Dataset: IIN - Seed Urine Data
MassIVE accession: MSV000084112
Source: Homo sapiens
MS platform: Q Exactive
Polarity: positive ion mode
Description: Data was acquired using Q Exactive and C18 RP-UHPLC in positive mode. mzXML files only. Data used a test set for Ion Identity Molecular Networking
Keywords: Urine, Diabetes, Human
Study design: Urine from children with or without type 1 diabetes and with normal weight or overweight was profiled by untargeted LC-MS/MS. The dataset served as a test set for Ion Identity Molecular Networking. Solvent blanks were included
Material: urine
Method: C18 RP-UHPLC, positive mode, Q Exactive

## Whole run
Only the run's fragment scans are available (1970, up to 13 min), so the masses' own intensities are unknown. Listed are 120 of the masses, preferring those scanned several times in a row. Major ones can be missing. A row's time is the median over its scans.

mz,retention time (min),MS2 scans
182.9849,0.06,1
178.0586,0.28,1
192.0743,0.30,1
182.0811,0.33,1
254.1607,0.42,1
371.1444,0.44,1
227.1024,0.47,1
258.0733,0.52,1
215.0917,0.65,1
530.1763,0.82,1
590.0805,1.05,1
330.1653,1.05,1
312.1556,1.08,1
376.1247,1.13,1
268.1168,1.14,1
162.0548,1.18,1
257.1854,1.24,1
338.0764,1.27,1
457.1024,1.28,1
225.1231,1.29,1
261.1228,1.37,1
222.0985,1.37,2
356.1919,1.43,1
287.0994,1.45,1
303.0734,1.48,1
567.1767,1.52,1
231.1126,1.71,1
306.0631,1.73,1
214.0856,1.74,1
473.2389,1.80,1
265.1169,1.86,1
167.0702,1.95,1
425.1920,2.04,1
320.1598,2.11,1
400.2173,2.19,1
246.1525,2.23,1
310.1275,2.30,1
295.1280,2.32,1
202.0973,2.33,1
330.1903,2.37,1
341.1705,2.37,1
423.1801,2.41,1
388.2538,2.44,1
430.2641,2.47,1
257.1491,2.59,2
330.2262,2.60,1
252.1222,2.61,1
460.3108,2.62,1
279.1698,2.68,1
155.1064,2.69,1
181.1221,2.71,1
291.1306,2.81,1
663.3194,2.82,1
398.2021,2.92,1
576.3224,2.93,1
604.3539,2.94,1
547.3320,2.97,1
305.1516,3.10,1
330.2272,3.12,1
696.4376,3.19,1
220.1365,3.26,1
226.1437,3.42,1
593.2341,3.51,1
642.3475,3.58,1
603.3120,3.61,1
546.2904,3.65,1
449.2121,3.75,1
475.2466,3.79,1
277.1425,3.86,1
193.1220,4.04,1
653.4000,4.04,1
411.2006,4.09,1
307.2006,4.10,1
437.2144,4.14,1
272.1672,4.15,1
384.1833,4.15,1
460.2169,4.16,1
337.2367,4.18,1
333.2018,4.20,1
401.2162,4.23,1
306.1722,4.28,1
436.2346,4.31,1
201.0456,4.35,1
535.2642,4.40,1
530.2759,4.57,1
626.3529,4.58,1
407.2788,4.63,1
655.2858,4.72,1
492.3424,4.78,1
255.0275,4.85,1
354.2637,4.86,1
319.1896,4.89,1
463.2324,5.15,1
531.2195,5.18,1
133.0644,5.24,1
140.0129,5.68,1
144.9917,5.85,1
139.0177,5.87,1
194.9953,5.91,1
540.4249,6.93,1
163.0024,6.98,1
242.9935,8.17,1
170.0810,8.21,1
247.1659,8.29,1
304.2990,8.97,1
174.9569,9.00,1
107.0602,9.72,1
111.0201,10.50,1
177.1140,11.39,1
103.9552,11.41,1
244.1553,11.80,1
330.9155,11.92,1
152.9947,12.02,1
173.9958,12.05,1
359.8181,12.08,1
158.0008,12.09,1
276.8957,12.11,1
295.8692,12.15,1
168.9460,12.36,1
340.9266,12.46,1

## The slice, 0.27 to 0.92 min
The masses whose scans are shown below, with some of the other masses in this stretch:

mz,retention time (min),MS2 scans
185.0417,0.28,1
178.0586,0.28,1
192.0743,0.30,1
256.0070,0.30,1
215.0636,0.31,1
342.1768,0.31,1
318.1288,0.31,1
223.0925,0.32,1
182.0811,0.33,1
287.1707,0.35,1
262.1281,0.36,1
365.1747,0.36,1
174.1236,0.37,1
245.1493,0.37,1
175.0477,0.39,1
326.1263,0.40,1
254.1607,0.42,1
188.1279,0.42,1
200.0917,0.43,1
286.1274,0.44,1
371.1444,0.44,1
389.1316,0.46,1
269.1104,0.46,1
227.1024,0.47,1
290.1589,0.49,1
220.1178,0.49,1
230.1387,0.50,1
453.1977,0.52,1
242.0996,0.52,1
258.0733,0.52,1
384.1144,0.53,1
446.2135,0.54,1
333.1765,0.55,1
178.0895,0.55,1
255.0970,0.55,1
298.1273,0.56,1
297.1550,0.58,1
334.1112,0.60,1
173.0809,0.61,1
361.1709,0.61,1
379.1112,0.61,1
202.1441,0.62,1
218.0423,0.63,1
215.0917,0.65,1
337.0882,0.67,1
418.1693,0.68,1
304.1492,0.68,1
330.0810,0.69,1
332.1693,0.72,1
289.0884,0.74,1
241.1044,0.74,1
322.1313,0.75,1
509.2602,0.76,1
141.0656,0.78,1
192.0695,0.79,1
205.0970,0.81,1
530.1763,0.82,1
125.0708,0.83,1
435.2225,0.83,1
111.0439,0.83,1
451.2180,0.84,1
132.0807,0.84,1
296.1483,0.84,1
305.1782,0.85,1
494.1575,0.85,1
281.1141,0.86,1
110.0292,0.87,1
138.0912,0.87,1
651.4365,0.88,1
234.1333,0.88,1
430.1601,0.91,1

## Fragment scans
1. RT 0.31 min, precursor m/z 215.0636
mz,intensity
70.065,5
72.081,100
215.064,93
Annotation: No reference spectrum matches. Tentative formulas, best first: C12H11N2S+ 0.26.

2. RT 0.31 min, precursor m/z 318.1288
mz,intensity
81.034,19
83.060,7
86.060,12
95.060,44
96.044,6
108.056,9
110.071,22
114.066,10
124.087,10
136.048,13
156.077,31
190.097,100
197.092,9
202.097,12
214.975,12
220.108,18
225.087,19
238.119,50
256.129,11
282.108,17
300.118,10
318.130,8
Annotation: Likely formula C12H19N3O7 ([M+H]+, ion C12H20N3O7+). Confidence 0.97.
Fragment ions: 81.034 C5H5O+ | 83.060 C4H7N2+ | 86.060 C4H8NO+ | 95.060 C5H7N2+ | 96.044 C5H6NO+ | 108.056 C5H6N3+ | 110.071 C5H8N3+ | 114.066 C4H8N3O+ | 124.087 C6H10N3+ | 156.077 C6H10N3O2+ | 190.097 C10H12N3O+ | 197.092 C9H13N2O3+ | 202.097 C11H12N3O+ | 220.108 C11H14N3O2+ | 225.087 C10H13N2O4+ | 238.119 C11H16N3O3+ | 256.129 C11H18N3O4+ | 282.108 C12H16N3O5+ | 300.118 C12H18N3O6+ | 318.130 C12H20N3O7+ precursor
Ranked candidates for C12H19N3O7 [M+H]+: 0.20 <small>D</small>-Fructose-<small>L</small>-histidine, O=C(O)C(Cc1cnc[nH]1)NCC(=O)C(O)C(O)C(O)CO | 0.12 N-(1-Deoxy-1-fructosyl)histidine, O=C(O)C(Cc1c[nH]cn1)NCC1(O)OC(CO)C(O)C1O | 0.05 O=C(O)C(Cc1cnc[nH]1)NCC1(O)OCC(O)C(O)C1O | 0.63 other

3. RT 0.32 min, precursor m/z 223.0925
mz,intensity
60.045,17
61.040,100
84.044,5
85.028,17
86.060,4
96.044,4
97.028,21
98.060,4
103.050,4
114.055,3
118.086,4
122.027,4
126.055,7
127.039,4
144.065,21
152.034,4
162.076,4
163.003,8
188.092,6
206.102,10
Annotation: Likely formula C7H14N2O6 ([M+H]+, ion C7H15N2O6+). Confidence 0.98. Class: Organooxygen compounds.
Fragment ions: 60.045 C2H6NO+ | 84.044 C4H6NO+ | 85.028 C4H5O2+ | 86.060 C4H8NO+ | 97.028 C5H5O2+ | 118.086 C5H12NO2+ | 126.055 C6H8NO2+ | 127.039 C6H7O3+ | 144.065 C6H10NO3+ | 162.076 C6H12NO4+
Ranked candidates for C7H14N2O6 [M+H]+: 0.50 NC(=O)NC1OC(CO)C(O)C(O)C1O | 0.04 NC(=O)NC1OC(C(O)CO)C(O)C1O (in silico) | 0.46 other

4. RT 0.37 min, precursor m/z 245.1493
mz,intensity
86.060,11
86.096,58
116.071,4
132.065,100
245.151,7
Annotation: The ion is C11H21N2O4+. Confidence 1.00.
Fragment ions: 86.060 C4H8NO+ | 86.096 C5H12N+ | 132.065 C5H10NO3+ | 245.151 C11H21N2O4+ precursor

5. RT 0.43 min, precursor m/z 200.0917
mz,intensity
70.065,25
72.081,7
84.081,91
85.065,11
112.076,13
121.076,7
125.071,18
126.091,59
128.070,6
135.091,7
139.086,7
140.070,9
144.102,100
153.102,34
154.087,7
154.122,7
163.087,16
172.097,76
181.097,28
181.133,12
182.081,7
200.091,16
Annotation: The ion is C9H14NO4+. Confidence 1.00.
Fragment ions: 70.065 C4H8N+ | 72.081 C4H10N+ | 84.081 C5H10N+ | 85.065 C5H9O+ | 112.076 C6H10NO+ | 126.091 C7H12NO+ | 128.070 C6H10NO2+ | 140.070 C7H10NO2+ | 144.102 C7H14NO2+ | 154.087 C8H12NO2+ | 172.097 C8H14NO3+ | 182.081 C9H12NO3+ | 200.091 C9H14NO4+ precursor

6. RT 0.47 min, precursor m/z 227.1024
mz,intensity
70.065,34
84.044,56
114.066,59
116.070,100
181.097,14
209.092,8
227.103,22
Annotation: Tentatively PyroGlu-Pro, O=C1CCC(C(=O)N2CCCC2C(=O)O)N1 or a related isomer (C10H14N2O4, [M+H]+). Confidence 0.56.
Fragment ions: 70.065 C4H8N+ | 84.044 C4H6NO+ | 116.070 C5H10NO2+ | 181.097 C9H13N2O2+ | 209.092 C10H13N2O3+ | 227.103 C10H15N2O4+ precursor

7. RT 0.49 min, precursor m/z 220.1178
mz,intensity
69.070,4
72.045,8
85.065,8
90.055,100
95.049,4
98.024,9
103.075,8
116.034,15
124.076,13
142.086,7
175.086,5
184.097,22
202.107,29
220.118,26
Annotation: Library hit: pantothenic acid; C9H17NO5; [M+H]+; CC(C)(CO)C(O)C(=O)NCCC(=O)O.
Fragment ions: 69.070 C5H9+ | 72.045 C3H6NO+ | 85.065 C5H9O+ | 90.055 C3H8NO2+ | 95.049 C6H7O+ | 98.024 C4H4NO2+ | 103.075 C5H11O2+ (piece *C(O)C(C)(C)CO) | 116.034 C4H6NO3+ (piece *C(=O)NCCC(=O)O) | 124.076 C7H10NO+ | 142.086 C7H12NO2+ | 184.097 C9H14NO3+ | 202.107 C9H16NO4+ | 220.118 C9H18NO5+ precursor

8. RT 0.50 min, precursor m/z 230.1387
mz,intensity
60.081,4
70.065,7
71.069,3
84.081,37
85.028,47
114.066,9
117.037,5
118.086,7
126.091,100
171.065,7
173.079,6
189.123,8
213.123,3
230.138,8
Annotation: CAR 4:1, C11H19NO4, [M+H]+; acylcarnitine by its class-specific fragments.
Fragment ions: 70.065 C4H8N+ | 84.081 C5H10N+ | 85.028 C4H5O2+ | 118.086 C5H12NO2+ | 126.091 C7H12NO+ | 171.065 C8H11O4+ | 230.138 C11H20NO4+ precursor

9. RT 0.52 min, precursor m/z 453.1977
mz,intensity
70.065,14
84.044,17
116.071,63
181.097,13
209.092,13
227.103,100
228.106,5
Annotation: Appears at about the same time as scan 6, and together they fit one molecule, C10H14N2O4, as [M+H]+ there and [2M+H]+ here. So this ion is probably C20H29N4O8+.
Fragment ions: 70.065 C4H8N+ | 84.044 C4H6NO+ | 116.071 C5H10NO2+ | 181.097 C9H13N2O2+ | 209.092 C10H13N2O3+ | 227.103 C10H15N2O4+

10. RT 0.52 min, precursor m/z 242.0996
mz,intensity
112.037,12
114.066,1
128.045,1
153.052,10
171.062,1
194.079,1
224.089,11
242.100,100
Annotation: Appears at about the same time as scan 7, and the two masses fit one molecule, C9H17NO5, as [M+H]+ there and [M+Na]+ here. C9H17NO5, seen as [M+Na]+. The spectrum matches pantothenic acid, CC(C)(CO)C(O)C(=O)NCCC(=O)O (MSI level 2).
Fragment ions: 112.037 C3H7NNaO2+ | 153.052 C6H10NaO3+ | 171.062 C6H12NaO4+ | 194.079 C8H13NNaO3+ | 224.089 C9H15NNaO4+ | 242.100 C9H17NNaO5+ precursor

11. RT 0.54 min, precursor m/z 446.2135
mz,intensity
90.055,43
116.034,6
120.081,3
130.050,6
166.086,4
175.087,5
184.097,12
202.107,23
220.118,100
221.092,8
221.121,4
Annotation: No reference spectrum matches. Tentative formulas, best first: C19H32N3O9+ 0.27; C20H36N3O4S2+ 0.20. Small ions: 130.050 C5H8NO3+, 116.034 C4H6NO3+, 90.055 C3H8NO2+.

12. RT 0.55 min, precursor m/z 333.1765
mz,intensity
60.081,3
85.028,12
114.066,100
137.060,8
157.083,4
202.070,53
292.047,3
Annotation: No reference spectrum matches. No formula scored well. Small ions: 114.066 C4H8N3O+, 85.028 C4H5O2+.

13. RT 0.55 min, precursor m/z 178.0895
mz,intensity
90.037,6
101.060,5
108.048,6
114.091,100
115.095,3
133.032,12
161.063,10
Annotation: Likely formula C7H15NO2S ([M+H]+, ion C7H16NO2S+). Confidence 0.98.
Fragment ions: 90.037 C3H8NS+ | 101.060 C5H9O2+ | 108.048 C3H10NOS+ | 114.091 C6H12NO+ | 133.032 C5H9O2S+ | 161.063 C7H13O2S+

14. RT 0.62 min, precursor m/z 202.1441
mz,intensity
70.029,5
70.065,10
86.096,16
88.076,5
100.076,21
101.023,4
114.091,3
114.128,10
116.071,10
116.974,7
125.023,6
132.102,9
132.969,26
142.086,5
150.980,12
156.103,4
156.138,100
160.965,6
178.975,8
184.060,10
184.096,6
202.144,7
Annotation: The ion is C10H20NO3+. Confidence 0.95. Class: Carboxylic acids and derivatives.
Fragment ions: 70.029 C3H4NO+ | 70.065 C4H8N+ | 86.096 C5H12N+ | 88.076 C4H10NO+ | 100.076 C5H10NO+ | 114.128 C7H16N+ | 116.071 C5H10NO2+ | 132.102 C6H14NO2+ | 142.086 C7H12NO2+ | 156.138 C9H18NO+ | 202.144 C10H20NO3+ precursor

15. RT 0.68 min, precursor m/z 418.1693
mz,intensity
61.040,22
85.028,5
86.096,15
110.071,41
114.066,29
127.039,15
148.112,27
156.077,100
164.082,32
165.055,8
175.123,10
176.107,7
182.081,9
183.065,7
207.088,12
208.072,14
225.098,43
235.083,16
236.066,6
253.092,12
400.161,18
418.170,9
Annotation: Tentatively NC(CC(=O)O)C(=O)NC(Cc1cnc[nH]1)C(=O)NC(Cc1ccccc1)C(=O)O or a related isomer (C19H23N5O6, [M+H]+). Confidence 0.52.
Fragment ions: 85.028 C4H5O2+ | 86.096 C5H12N+ | 110.071 C5H8N3+ | 114.066 C4H8N3O+ | 127.039 C6H7O3+ | 148.112 C10H14N+ | 156.077 C6H10N3O2+ | 164.082 C8H10N3O+ | 165.055 C9H9O3+ | 175.123 C11H15N2+ | 176.107 C11H14NO+ | 182.081 C9H12NO3+ | 207.088 C9H11N4O2+ | 208.072 C9H10N3O3+ | 225.098 C9H13N4O3+ | 235.083 C10H11N4O3+ | 236.066 C10H10N3O4+ | 400.161 C19H22N5O5+ | 418.170 C19H24N5O6+ precursor
Ranked candidates for C19H23N5O6 [M+H]+: 0.26 NC(CC(=O)O)C(=O)NC(Cc1cnc[nH]1)C(=O)NC(Cc1ccccc1)C(=O)O | 0.74 other

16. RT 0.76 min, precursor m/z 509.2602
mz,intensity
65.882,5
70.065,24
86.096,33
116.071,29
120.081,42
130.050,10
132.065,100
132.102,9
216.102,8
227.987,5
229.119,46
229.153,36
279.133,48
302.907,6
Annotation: Tentative composition C24H37N4O8+. Confidence 0.79.
Fragment ions: 70.065 C4H8N+ | 86.096 C5H12N+ | 116.071 C5H10NO2+ | 120.081 C8H10N+ | 130.050 C5H8NO3+ | 132.065 C5H10NO3+ | 132.102 C6H14NO2+ | 216.102 C13H14NO2+ | 229.119 C10H17N2O4+ | 279.133 C14H19N2O4+

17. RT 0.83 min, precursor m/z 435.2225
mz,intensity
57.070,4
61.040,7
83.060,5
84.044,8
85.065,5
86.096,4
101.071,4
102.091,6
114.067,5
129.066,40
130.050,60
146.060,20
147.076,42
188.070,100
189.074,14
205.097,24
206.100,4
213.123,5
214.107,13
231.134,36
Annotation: Tentative composition C21H31N4O6+. Confidence 0.51.
Fragment ions: 83.060 C4H7N2+ | 84.044 C4H6NO+ | 85.065 C5H9O+ | 86.096 C5H12N+ | 101.071 C4H9N2O+ | 102.091 C5H12NO+ | 114.067 C4H8N3O+ | 129.066 C5H9N2O2+ | 130.050 C5H8NO3+ | 146.060 C9H8NO+ | 147.076 C5H11N2O3+ | 188.070 C11H10NO2+ | 205.097 C11H13N2O2+ | 213.123 C10H17N2O3+ | 214.107 C10H16NO4+ | 231.134 C10H19N2O4+

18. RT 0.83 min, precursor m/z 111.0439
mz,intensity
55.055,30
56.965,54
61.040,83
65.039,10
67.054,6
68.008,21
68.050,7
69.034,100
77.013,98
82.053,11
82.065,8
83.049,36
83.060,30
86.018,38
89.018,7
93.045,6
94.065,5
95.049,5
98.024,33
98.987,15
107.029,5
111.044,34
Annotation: Likely formula C6H6O2 ([M+H]+, ion C6H7O2+).

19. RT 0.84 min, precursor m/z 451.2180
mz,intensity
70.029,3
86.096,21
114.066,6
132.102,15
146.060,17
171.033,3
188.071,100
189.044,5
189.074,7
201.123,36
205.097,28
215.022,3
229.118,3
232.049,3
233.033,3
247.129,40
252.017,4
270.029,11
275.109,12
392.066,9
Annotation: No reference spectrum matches. No formula scored well. Small ions: 132.102 C6H14NO2+, 114.066 C4H8N3O+, 86.096 C5H12N+.

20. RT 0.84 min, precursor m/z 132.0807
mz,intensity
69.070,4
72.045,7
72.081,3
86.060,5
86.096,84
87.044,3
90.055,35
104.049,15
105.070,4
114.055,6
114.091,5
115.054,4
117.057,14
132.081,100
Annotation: Tentative composition C9H10N+.

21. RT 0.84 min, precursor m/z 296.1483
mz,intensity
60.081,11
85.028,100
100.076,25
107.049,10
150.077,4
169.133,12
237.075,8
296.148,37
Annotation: Likely formula C15H21NO5 ([M+H]+, ion C15H22NO5+). Confidence 0.86.
Fragment ions: 60.081 C3H10N+ | 85.028 C4H5O2+ | 100.076 C5H10NO+ | 107.049 C7H7O+ | 237.075 C12H13O5+ | 296.148 C15H22NO5+ precursor
Ranked candidates for C15H21NO5 [M+H]+: 0.26 4-hydroxyphenylacetoylcarnitine, C[N+](C)(C)CC(CC(=O)[O-])OC(=O)Cc1ccc(O)cc1 | 0.74 other

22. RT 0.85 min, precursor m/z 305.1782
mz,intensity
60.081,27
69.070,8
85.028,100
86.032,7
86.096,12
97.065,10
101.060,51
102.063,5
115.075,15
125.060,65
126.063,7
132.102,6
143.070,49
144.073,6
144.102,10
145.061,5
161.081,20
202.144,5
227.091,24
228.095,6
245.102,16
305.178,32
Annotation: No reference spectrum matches. No formula scored well. Small ions: 161.081 C7H13O4+, 143.070 C7H11O3+, 132.102 C6H14NO2+, 115.075 C6H11O2+, 101.060 C5H9O2+, 97.065 C6H9O+, 86.096 C5H12N+, 85.028 C4H5O2+, 69.070 C5H9+, 60.081 C3H10N+.

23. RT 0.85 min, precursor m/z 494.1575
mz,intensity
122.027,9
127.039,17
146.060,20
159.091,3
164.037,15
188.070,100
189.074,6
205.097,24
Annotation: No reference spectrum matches. Tentative formulas, best first: C22H28N3O8S+ 0.08. Small ions: 127.039 C6H7O3+.

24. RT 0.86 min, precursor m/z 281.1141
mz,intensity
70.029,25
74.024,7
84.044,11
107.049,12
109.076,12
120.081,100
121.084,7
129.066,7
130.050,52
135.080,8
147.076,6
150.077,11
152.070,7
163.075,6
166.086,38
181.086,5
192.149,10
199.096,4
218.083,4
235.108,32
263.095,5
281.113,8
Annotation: Tentatively beta-aspartyl-phenylalanine, NC(CC(=O)NC(Cc1ccccc1)C(=O)O)C(=O)O (C13H16N2O5, [M+H]+). Confidence 0.55.
Fragment ions: 70.029 C3H4NO+ | 74.024 C2H4NO2+ | 84.044 C4H6NO+ | 107.049 C7H7O+ | 109.076 C6H9N2+ | 120.081 C8H10N+ | 129.066 C5H9N2O2+ | 130.050 C5H8NO3+ | 135.080 C9H11O+ | 147.076 C5H11N2O3+ | 152.070 C8H10NO2+ | 163.075 C10H11O2+ | 166.086 C9H12NO2+ | 181.086 C10H13O3+ | 235.108 C12H15N2O3+ | 281.113 C13H17N2O5+ precursor
Ranked candidates for C13H16N2O5 [M+H]+: 0.55 beta-aspartyl-phenylalanine, NC(CC(=O)NC(Cc1ccccc1)C(=O)O)C(=O)O | 0.05 Asp-Phe, NC(CC(=O)O)C(=O)NC(Cc1ccccc1)C(=O)O | 0.40 other

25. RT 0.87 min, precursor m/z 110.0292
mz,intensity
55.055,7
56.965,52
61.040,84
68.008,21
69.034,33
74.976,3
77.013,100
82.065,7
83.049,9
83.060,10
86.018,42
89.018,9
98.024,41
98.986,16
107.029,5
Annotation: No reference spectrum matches. No formula scored well.

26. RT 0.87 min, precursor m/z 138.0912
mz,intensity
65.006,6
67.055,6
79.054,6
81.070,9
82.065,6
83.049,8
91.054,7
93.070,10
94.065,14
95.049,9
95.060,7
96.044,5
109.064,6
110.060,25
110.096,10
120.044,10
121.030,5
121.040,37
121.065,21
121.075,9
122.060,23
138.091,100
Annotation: The ion is C8H12NO+. Confidence 0.99.
Fragment ions: 67.055 C5H7+ | 79.054 C6H7+ | 81.070 C6H9+ | 82.065 C5H8N+ | 83.049 C5H7O+ | 91.054 C7H7+ | 93.070 C7H9+ | 94.065 C6H8N+ | 95.049 C6H7O+ | 96.044 C5H6NO+ | 109.064 C7H9O+ | 110.060 C6H8NO+ | 110.096 C7H12N+ | 121.065 C8H9O+ | 122.060 C7H8NO+ | 138.091 C8H12NO+ precursor

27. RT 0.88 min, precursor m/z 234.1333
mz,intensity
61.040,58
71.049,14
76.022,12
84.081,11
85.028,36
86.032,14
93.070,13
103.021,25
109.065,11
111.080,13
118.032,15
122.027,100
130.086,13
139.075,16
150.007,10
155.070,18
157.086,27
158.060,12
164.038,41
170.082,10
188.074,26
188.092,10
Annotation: The ion is C10H20NO5+. A better scan would help confirm this. Much of the strong signal is not assigned to this ion.

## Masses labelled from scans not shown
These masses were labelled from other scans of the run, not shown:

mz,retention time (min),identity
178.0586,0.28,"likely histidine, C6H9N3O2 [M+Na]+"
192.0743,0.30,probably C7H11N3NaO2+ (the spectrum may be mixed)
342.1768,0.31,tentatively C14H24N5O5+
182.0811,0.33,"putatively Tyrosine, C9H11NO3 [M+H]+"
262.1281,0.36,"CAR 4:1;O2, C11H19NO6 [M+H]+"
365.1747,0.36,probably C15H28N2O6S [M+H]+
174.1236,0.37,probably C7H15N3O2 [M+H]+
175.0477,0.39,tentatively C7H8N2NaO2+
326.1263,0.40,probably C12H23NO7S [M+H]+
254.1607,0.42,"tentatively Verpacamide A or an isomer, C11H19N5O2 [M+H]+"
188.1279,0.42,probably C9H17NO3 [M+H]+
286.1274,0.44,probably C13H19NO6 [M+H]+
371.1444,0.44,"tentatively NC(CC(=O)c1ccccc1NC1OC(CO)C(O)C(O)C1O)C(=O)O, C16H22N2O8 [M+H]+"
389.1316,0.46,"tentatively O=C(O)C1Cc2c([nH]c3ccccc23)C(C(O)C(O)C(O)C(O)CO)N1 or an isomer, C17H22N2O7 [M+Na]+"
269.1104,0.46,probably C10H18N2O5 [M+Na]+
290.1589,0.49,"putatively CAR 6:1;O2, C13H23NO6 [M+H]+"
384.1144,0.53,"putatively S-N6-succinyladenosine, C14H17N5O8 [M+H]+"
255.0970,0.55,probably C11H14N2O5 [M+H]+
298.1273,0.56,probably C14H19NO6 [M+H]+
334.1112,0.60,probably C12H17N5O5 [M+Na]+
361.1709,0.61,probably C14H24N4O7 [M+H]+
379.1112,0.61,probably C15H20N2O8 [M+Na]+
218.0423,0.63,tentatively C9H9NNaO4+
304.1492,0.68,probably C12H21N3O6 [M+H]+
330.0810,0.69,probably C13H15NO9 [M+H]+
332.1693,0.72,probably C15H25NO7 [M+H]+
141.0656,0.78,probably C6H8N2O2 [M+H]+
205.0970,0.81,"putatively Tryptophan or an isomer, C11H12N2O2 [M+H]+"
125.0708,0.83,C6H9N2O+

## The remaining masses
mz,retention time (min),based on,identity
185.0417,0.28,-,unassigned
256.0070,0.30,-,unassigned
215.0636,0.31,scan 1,unassigned
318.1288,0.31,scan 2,probably C12H19N3O7 [M+H]+
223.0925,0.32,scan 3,probably C7H14N2O6 [M+H]+
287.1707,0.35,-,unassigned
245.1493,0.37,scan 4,C11H21N2O4+
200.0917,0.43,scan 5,C9H14NO4+
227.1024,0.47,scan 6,"tentatively PyroGlu-Pro or an isomer, C10H14N2O4 [M+H]+"
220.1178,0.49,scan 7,"putatively pantothenic acid, C9H17NO5 [M+H]+"
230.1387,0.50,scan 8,"CAR 4:1, C11H19NO4 [M+H]+"
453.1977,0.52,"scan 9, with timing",probably [2M+H]+ of the molecule that gives 227.1024 (tentatively PyroGlu-Pro or an isomer)
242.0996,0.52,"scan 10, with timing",probably [M+Na]+ of the molecule that gives 220.1178 (putatively pantothenic acid)
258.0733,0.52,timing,probably [M+K]+ of the molecule that gives 220.1178 (putatively pantothenic acid)
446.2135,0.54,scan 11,unassigned
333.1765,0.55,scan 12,unassigned
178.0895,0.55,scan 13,probably C7H15NO2S [M+H]+
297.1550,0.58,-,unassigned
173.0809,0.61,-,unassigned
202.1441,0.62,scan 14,C10H20NO3+
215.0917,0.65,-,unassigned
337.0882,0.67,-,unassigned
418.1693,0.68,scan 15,"tentatively NC(CC(=O)O)C(=O)NC(Cc1cnc[nH]1)C(=O)NC(Cc1ccccc1)C(=O)O or an isomer, C19H23N5O6 [M+H]+"
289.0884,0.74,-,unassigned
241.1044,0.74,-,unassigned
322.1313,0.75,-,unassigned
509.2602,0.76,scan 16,tentatively C24H37N4O8+
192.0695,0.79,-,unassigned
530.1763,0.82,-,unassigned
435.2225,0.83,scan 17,tentatively C21H31N4O6+
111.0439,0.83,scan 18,probably C6H6O2 [M+H]+
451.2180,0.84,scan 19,unassigned
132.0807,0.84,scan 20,tentatively C9H10N+
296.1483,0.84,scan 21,probably C15H21NO5 [M+H]+
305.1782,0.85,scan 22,unassigned
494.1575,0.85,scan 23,unassigned
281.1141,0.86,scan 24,"tentatively beta-aspartyl-phenylalanine, C13H16N2O5 [M+H]+"
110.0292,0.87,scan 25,unassigned
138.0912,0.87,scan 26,C8H12NO+
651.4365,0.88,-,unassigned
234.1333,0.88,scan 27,probably C10H20NO5+ (the spectrum may be mixed)
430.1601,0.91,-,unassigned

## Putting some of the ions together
- At 0.47 min, 2 masses probably come from one molecule, tentatively PyroGlu-Pro or an isomer (C10H14N2O4): 227.1024 [M+H]+ and 453.1977 [2M+H]+.
- At 0.49 min, 3 masses probably come from one molecule, putatively pantothenic acid (C9H17NO5): 220.1178 [M+H]+, 242.0996 [M+Na]+ and 258.0733 [M+K]+.